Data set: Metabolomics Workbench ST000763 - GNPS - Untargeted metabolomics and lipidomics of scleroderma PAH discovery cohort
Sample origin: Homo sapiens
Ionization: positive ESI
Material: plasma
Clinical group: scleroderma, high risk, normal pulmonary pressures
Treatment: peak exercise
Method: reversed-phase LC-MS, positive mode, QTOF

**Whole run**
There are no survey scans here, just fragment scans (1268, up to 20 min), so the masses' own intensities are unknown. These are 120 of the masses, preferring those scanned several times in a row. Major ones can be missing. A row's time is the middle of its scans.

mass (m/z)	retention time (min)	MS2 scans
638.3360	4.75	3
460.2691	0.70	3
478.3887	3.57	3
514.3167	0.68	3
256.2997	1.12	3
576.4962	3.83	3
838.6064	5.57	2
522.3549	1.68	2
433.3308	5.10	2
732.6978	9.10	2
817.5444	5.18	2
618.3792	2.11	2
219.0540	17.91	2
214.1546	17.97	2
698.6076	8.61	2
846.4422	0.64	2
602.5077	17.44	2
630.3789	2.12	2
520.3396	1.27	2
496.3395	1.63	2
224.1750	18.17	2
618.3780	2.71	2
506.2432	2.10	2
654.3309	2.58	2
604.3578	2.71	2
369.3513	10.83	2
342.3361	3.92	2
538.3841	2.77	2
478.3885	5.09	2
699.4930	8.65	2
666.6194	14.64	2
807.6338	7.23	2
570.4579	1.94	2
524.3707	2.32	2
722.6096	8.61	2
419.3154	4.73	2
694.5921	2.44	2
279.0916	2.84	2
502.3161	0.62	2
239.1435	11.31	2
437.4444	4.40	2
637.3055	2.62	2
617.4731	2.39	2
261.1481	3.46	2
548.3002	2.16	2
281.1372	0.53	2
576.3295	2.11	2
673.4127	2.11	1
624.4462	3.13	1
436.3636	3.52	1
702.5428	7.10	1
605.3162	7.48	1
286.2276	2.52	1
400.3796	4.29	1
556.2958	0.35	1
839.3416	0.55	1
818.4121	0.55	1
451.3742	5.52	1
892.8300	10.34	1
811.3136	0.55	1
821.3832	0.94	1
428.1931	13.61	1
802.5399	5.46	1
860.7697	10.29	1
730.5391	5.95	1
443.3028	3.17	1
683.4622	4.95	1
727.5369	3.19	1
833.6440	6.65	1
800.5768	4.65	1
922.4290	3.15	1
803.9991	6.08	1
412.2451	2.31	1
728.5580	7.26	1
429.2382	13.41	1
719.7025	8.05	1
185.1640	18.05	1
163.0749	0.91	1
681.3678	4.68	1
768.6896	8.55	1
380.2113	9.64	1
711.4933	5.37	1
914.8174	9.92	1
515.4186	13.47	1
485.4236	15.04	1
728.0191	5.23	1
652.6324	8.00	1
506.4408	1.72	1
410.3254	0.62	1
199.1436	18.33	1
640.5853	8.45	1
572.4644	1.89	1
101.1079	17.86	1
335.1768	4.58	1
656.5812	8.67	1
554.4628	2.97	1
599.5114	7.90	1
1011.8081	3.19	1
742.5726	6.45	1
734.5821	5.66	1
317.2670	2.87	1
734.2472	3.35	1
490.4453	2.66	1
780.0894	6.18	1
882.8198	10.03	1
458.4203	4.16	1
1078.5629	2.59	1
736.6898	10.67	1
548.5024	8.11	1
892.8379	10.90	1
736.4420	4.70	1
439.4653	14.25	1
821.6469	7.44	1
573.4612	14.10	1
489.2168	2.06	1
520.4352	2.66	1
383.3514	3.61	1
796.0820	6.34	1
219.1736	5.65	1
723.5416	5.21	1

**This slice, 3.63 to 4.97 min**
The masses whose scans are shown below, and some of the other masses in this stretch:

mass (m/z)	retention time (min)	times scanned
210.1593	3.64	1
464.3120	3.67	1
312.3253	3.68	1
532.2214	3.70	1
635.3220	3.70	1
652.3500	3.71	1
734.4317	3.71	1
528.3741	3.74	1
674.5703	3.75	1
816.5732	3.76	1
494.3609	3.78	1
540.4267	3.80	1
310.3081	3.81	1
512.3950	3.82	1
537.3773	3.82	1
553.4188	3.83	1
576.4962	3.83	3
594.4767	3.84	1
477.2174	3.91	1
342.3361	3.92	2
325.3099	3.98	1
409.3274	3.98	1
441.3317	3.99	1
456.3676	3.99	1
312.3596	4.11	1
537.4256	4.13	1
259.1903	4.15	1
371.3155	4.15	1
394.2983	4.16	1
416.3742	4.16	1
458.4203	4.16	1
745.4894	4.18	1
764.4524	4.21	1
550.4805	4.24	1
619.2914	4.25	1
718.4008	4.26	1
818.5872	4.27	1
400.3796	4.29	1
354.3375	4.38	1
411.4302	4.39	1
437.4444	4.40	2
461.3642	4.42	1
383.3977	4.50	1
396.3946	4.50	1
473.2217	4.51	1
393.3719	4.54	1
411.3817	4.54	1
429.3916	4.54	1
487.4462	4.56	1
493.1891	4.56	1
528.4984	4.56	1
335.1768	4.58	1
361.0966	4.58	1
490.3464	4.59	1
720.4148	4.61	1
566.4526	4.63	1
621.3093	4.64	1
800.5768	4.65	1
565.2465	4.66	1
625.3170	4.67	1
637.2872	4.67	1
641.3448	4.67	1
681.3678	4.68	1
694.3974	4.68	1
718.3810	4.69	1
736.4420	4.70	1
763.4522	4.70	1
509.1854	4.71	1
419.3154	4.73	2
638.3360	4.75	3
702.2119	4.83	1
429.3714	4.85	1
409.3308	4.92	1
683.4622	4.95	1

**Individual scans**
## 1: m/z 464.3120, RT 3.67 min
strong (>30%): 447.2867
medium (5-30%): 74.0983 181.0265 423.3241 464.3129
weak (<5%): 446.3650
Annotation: Losses from the precursor: NH3 to 447.2867. Candidate ion formulas, none certain: C25H42N3O5+, score 0.43; C23H47NO6P+, score 0.20. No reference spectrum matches.

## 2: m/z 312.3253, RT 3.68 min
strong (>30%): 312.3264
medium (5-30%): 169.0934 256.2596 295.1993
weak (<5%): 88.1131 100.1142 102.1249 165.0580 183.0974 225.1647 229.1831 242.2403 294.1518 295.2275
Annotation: Fragments with one fitting formula: 88.1131 C5H14N+. No formula scored well. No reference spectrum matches.

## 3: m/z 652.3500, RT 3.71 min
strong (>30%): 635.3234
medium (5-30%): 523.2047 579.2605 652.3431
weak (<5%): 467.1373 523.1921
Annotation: Tentative composition C34H56NO7P2+.

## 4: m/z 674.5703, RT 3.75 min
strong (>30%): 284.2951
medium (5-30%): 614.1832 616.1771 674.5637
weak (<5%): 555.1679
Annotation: Candidate ion formulas, none certain: C42H76NO5+, score 0.13. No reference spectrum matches.

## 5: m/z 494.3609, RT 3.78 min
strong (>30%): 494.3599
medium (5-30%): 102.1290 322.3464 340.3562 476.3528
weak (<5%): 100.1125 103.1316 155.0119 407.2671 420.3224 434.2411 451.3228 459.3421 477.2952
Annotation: A weak lead: LPE O-20:1, C25H52NO6P, [M+H]+. This scan alone may not settle the call.
Peaks: 100.1125 C6H14N+; 322.3464 C22H44N+ loss of C3H9O6P; 340.3562 C22H46NO+ loss of C3H7O5P; 420.3224 C22H47NO4P+ loss of C3H6O2; 476.3528 C25H51NO5P+ loss of H2O; 494.3599 C25H53NO6P+ (precursor)

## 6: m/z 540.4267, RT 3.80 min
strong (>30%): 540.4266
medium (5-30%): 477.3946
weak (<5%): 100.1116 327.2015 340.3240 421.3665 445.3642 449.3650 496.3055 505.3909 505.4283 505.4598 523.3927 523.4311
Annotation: Tentative composition C31H58NO6+.
Peaks: 100.1116 C6H14N+; 421.3665 C27H49O3+ loss of C4H9NO3; 449.3650 C28H49O4+ loss of C3H9NO2; 477.3946 C30H53O4+ loss of CH5NO2; 505.3909 C31H53O5+ loss of H2O + NH3; 540.4266 C31H58NO6+ (precursor)

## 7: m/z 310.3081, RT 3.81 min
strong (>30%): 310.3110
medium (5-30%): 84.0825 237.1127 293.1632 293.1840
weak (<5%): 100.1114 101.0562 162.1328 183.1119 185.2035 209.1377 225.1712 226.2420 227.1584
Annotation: Fragments with one fitting formula: 100.1114 C6H14N+. No formula scored well. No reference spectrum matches.

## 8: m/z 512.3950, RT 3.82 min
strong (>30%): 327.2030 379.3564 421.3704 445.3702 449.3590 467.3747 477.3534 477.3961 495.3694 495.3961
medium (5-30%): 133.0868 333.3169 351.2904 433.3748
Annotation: Losses from the precursor: NH3 to 495.3694, CH3NO to 467.3747. Fragments with one fitting formula: 133.0868 C6H13O3+. No formula scored well. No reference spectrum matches.

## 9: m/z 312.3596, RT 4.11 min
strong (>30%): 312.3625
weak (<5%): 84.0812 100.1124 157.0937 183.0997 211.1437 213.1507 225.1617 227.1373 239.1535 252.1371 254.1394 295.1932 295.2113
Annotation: Fragments with one fitting formula: 100.1124 C6H14N+, 84.0812 C5H10N+. No formula scored well. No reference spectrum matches.

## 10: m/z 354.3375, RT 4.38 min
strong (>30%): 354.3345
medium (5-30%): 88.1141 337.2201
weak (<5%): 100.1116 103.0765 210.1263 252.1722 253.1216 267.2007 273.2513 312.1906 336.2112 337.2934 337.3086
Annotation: Fragments with one fitting formula: 100.1116 C6H14N+. No formula scored well. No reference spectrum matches.

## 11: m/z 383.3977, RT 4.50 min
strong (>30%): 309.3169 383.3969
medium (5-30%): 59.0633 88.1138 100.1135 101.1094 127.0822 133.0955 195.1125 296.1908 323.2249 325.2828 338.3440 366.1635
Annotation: Tentative composition C24H51N2O+. This scan alone may not settle the call.

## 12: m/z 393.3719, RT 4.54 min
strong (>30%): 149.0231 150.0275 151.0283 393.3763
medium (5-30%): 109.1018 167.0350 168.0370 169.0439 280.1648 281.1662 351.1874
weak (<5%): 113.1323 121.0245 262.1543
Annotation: Tentative composition C26H49O2+. Another ion of the same compound would help confirm this. Some main peaks are unassigned, so the spectrum may be mixed.

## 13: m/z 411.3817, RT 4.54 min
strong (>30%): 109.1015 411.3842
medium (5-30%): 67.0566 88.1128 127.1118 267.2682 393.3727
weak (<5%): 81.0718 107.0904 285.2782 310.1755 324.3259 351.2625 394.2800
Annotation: Tentative composition C26H51O3+. Another ion of the same compound would help confirm this.
Peaks: 109.1015 C8H13+; 127.1118 C8H15O+; 267.2682 C18H35O+ loss of C8H16O2; 285.2782 C18H37O2+ loss of C8H14O; 393.3727 C26H49O2+ loss of H2O; 411.3842 C26H51O3+ (precursor)

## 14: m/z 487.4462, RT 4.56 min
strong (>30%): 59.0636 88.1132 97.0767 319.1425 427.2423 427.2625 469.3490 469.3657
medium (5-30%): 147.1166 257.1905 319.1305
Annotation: Fragments with one fitting formula: 147.1166 C11H15+, 97.0767 C5H9N2+. No formula scored well. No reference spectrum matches.

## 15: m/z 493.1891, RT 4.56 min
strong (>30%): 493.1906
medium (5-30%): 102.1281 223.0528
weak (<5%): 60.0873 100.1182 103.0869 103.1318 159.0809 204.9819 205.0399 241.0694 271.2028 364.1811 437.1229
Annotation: Fragments with one fitting formula: 103.0869 C4H11N2O+, 102.1281 C6H16N+. No formula scored well. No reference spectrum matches.

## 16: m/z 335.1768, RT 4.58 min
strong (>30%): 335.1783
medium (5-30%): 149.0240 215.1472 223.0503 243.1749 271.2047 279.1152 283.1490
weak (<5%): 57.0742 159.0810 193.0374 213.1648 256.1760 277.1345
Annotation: Tentative composition C19H28O3P+. Possibly formed in the source.

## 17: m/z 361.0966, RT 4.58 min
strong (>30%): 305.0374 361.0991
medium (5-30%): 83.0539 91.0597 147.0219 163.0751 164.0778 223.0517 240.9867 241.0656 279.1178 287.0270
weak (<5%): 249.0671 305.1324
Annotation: Tentative composition C15H23O6P2+. Possibly formed in the source.

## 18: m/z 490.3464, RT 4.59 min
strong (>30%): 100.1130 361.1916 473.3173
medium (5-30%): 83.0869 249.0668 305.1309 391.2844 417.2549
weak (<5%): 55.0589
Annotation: Tentative composition C29H49NO3P+.
Peaks: 249.0668 C13H14O3P+; 305.1309 C17H22O3P+ loss of C12H27N; 361.1916 C21H30O3P+ loss of C8H19N; 417.2549 C25H38O3P+ loss of C4H11N; 473.3173 C29H46O3P+ loss of NH3

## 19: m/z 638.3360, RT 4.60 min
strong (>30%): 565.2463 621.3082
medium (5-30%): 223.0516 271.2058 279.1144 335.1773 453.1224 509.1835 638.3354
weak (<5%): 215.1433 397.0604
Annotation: Tentative composition C33H54NO7P2+.
Peaks: 223.0516 C11H12O3P+; 271.2058 C19H27O+; 279.1144 C15H20O3P+; 335.1773 C19H28O3P+; 453.1224 C21H27O7P2+ loss of C12H27N; 509.1835 C25H35O7P2+ loss of C8H19N; 565.2463 C29H43O7P2+ loss of C4H11N; 621.3082 C33H51O7P2+ loss of NH3; 638.3354 C33H54NO7P2+ (precursor)
Possible structures for C33H50O7P2 [M+NH4]+ (probability): 39% CC(C)(C)c1ccc(OP2OCC3(CO2)COP(=O)(Oc2ccc(C(C)(C)C)cc2C(C)(C)C)OC3)c(C(C)(C)C)c1; 61% none of these

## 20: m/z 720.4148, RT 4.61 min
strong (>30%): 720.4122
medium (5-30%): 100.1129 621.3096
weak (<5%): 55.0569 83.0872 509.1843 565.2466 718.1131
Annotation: Fragments with one fitting formula: 100.1129 C6H14N+. Candidate ion formulas, none certain: C39H62NO9S+, score 0.29. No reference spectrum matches.

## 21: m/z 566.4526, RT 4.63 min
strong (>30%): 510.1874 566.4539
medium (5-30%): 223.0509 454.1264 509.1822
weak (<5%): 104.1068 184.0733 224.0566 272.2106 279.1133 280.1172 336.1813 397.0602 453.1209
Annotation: Tentative composition C30H65NO6P+.

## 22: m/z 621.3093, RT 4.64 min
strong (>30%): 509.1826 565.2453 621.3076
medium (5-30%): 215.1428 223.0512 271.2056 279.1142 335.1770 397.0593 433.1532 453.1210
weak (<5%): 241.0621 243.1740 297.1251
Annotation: Likely formula C33H50O7P2 ([M+H]+, ion C33H51O7P2+). Class: Benzene and substituted derivatives.
Peaks: 215.1428 C15H19O+; 223.0512 C11H12O3P+; 241.0621 C11H14O4P+; 243.1740 C17H23O+; 271.2056 C19H27O+; 279.1142 C15H20O3P+; 297.1251 C15H22O4P+; 397.0593 C17H19O7P2+; 433.1532 C19H31O7P2+ loss of C14H20; 453.1210 C21H27O7P2+ loss of C12H24; 621.3076 C33H51O7P2+ (precursor)

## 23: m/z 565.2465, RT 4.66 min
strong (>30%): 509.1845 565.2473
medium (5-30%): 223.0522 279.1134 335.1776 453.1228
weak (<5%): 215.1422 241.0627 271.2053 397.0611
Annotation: Tentative composition C29H43O7P2+.
Peaks: 215.1422 C15H19O+; 223.0522 C11H12O3P+; 271.2053 C19H27O+; 335.1776 C19H28O3P+; 397.0611 C17H19O7P2+ loss of C12H24; 453.1228 C21H27O7P2+ loss of C8H16; 509.1845 C25H35O7P2+ loss of C4H8; 565.2473 C29H43O7P2+ (precursor)

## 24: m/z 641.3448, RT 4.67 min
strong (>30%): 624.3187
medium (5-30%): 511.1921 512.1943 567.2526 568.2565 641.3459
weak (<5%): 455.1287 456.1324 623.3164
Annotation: Losses from the precursor: NH3 to 624.3187. Candidate ion formulas, none certain: C39H46N4NaO3+, score 0.08. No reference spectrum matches.

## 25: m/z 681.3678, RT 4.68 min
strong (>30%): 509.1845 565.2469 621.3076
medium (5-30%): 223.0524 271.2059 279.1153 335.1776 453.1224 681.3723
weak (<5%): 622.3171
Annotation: Ion C38H46FN8O3+; neutral C38H45FN8O3, RDBE 20; structure open.
Peaks: 223.0524 C10H8FN2O3+; 279.1153 C14H16FN2O3+; 453.1224 C23H14FN8O2+; 509.1845 C27H22FN8O2+ loss of C11H24O; 565.2469 C31H30FN8O2+ loss of C7H16O; 621.3076 C35H38FN8O2+ loss of C3H8O; 681.3723 C38H46FN8O3+ (precursor)

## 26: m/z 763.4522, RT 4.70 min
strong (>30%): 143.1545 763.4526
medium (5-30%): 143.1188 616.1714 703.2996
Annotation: Fragments with one fitting formula: 143.1545 C8H19N2+, 143.1188 C7H15N2O+. No formula scored well. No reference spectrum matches.

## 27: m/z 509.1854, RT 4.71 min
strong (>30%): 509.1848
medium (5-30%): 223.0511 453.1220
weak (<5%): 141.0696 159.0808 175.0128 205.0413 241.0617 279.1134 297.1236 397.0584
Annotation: Reads as metal adduct ion.

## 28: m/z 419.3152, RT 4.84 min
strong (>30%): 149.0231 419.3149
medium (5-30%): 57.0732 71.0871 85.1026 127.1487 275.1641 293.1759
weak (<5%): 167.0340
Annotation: [M+H]+ of C26H42O4; probably Diisononyl phthalate, CC(C)CCCCCCOC(=O)c1ccccc1C(=O)OCCCCCCC(C)C or a near isomer. Class: Benzene and substituted derivatives.
Peaks: 127.1487 C9H19+; 149.0231 C8H5O3+; 275.1641 C17H23O3+ loss of C9H20O; 293.1759 C17H25O4+ loss of C9H18; 419.3149 C26H43O4+ (precursor)

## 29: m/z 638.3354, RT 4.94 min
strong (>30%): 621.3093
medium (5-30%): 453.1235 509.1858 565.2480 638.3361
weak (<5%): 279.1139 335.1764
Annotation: Tentative composition C33H54NO7P2+.
Peaks: 453.1235 C21H27O7P2+ loss of C12H27N; 509.1858 C25H35O7P2+ loss of C8H19N; 565.2480 C29H43O7P2+ loss of C4H11N; 621.3093 C33H51O7P2+ loss of NH3; 638.3361 C33H54NO7P2+ (precursor)
Possible structures for C33H50O7P2 [M+NH4]+ (probability): 39% CC(C)(C)c1ccc(OP2OCC3(CO2)COP(=O)(Oc2ccc(C(C)(C)C)cc2C(C)(C)C)OC3)c(C(C)(C)C)c1; 61% none of these

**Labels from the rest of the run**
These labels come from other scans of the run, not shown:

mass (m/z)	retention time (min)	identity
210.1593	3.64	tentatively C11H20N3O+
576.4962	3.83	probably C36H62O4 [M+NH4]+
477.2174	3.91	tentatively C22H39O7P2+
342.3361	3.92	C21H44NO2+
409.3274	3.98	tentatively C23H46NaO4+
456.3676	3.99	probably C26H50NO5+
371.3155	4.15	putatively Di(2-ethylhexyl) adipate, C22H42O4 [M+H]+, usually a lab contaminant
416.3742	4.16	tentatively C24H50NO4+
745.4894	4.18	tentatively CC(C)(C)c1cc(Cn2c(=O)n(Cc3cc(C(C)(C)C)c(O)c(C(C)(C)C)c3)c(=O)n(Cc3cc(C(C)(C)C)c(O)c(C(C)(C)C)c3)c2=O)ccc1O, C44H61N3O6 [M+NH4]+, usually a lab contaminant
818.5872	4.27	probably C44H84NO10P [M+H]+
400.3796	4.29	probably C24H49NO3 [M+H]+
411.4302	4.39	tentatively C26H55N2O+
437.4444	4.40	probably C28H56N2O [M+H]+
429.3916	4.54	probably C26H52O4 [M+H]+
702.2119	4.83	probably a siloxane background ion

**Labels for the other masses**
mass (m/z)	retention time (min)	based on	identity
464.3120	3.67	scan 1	no label
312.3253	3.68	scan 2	no label
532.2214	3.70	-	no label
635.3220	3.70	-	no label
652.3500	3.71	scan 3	tentatively C34H56NO7P2+
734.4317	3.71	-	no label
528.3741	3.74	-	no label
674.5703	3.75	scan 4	no label
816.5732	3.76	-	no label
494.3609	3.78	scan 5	tentatively LPE O-20:1, C25H52NO6P [M+H]+
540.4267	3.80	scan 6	tentatively C31H58NO6+
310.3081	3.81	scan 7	no label
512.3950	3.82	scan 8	no label
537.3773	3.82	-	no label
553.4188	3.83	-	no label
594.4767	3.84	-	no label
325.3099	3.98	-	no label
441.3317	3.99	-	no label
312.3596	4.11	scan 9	no label
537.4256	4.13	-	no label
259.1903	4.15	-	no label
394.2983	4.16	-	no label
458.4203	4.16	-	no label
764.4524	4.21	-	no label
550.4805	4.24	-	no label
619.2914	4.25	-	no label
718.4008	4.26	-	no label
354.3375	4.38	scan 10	no label
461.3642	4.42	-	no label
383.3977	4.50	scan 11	tentatively C24H51N2O+
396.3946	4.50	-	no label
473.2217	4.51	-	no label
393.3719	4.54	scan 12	tentatively C26H49O2+ (the spectrum may be mixed)
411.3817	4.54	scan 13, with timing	probably [M+H-H2O]+ of the molecule that gives 429.3916 (C26H52O4)
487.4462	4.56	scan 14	no label
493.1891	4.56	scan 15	no label
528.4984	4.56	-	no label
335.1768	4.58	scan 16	tentatively C19H28O3P+
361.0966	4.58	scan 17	tentatively C15H23O6P2+
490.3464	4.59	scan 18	tentatively C29H49NO3P+
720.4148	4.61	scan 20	no label
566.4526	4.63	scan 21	tentatively C30H65NO6P+
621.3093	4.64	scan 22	probably C33H50O7P2 [M+H]+
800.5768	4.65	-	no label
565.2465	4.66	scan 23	tentatively C29H43O7P2+
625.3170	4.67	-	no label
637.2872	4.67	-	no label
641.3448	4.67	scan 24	no label
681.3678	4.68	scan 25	C38H46FN8O3+
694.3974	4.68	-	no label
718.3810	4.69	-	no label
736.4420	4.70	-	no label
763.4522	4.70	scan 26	no label
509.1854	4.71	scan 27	probably a metal adduct ion
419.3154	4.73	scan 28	likely Diisononyl phthalate or an isomer, C26H42O4 [M+H]+, usually a lab contaminant
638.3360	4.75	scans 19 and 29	tentatively C33H54NO7P2+
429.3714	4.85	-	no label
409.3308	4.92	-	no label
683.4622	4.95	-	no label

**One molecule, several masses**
- At 4.54 min, 2 masses probably come from one molecule, C26H52O4: 429.3916 [M+H]+ and 411.3817 [M+H-H2O]+.